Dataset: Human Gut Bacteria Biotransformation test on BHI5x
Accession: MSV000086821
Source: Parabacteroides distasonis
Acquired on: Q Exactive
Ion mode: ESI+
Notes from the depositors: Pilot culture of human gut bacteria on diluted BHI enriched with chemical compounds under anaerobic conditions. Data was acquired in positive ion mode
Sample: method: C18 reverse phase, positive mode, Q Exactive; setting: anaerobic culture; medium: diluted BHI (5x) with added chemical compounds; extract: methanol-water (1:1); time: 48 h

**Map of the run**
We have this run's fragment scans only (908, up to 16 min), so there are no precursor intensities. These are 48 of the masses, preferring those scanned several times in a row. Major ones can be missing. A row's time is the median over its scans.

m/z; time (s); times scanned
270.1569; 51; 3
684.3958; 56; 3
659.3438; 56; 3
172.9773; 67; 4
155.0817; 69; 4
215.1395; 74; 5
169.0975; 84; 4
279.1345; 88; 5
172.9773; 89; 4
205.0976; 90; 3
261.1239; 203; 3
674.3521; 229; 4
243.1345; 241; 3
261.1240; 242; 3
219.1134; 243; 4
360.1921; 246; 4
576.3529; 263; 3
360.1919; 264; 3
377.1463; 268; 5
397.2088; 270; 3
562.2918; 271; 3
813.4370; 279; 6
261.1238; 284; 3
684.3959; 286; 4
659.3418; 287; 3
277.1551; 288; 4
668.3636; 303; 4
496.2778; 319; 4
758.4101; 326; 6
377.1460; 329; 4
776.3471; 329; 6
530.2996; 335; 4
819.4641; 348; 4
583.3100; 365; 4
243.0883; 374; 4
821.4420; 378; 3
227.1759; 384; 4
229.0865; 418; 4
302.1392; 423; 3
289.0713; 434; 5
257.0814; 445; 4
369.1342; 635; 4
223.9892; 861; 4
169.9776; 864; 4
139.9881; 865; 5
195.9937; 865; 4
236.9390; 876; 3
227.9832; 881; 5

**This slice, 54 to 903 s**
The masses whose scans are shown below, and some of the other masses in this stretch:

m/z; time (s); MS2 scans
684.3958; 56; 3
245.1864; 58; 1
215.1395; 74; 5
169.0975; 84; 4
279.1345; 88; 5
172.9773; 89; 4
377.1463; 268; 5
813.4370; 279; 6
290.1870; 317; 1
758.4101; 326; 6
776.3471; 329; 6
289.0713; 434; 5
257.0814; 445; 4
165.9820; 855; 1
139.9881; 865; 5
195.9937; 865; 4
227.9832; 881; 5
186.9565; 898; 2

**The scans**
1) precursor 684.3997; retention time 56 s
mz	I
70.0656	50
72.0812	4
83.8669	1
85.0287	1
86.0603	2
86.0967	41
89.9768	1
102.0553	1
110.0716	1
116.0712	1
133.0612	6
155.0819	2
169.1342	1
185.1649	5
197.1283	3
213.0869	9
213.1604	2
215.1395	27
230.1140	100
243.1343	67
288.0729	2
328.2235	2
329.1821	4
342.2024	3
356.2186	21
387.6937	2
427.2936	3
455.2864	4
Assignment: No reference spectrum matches. Formula: undetermined. Fragments with one fitting formula: 86.0967 C5H12N+, 70.0656 C4H8N+. Commonly read as 86.0967 (leucine or isoleucine immonium), 70.0656 (proline immonium), though other structures fit.

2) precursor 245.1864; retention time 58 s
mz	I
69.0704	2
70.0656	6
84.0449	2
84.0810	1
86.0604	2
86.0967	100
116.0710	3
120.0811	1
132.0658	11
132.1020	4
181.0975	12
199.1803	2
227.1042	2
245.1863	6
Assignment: [M+H]+ of C12H24N2O3; a weak lead is H-Leu-Ile-OH, CCC(C)C(NC(=O)C(N)CC(C)C)C(=O)O or something close to it. Likely class: Carboxylic acids and derivatives.

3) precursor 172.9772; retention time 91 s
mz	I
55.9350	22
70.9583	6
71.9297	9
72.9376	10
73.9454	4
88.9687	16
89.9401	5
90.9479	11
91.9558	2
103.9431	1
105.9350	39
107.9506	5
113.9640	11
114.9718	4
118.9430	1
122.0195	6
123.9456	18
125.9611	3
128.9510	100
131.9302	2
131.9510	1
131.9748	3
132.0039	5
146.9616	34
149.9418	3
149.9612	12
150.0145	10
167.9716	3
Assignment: Likely inorganic or metal-containing ion.

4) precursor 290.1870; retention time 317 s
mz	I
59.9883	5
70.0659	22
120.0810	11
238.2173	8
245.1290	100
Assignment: Ion formula probably C16H24N3O2+.

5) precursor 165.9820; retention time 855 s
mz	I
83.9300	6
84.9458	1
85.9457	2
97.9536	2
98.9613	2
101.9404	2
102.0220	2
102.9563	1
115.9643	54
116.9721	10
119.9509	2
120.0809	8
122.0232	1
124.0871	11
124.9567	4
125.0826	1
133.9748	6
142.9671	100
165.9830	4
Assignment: Likely inorganic or metal-containing ion.

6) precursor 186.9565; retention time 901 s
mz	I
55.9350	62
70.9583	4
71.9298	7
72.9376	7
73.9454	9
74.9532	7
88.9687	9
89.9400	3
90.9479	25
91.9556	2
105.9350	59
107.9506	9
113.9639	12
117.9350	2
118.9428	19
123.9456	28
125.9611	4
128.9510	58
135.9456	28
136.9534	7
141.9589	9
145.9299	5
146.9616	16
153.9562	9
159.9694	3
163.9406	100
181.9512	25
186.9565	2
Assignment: Likely inorganic or metal-containing ion.

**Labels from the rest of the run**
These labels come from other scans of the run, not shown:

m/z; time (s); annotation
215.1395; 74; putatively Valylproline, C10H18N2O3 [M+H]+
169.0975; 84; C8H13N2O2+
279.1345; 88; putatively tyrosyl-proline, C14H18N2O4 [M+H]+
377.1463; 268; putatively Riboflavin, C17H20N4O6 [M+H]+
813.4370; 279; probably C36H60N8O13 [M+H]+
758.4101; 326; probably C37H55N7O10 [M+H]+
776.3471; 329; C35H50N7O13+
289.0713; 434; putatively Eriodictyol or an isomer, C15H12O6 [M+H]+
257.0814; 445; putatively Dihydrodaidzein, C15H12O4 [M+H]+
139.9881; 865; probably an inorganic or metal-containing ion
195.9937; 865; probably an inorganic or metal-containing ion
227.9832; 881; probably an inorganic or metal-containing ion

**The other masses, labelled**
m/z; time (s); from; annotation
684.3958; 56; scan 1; not assigned
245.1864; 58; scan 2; tentatively H-Leu-Ile-OH or an isomer, C12H24N2O3 [M+H]+
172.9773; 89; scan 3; probably an inorganic or metal-containing ion
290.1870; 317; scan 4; tentatively C16H24N3O2+
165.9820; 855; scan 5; probably an inorganic or metal-containing ion
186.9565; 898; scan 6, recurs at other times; probably an inorganic or metal-containing ion (perhaps background, or a peak's tail)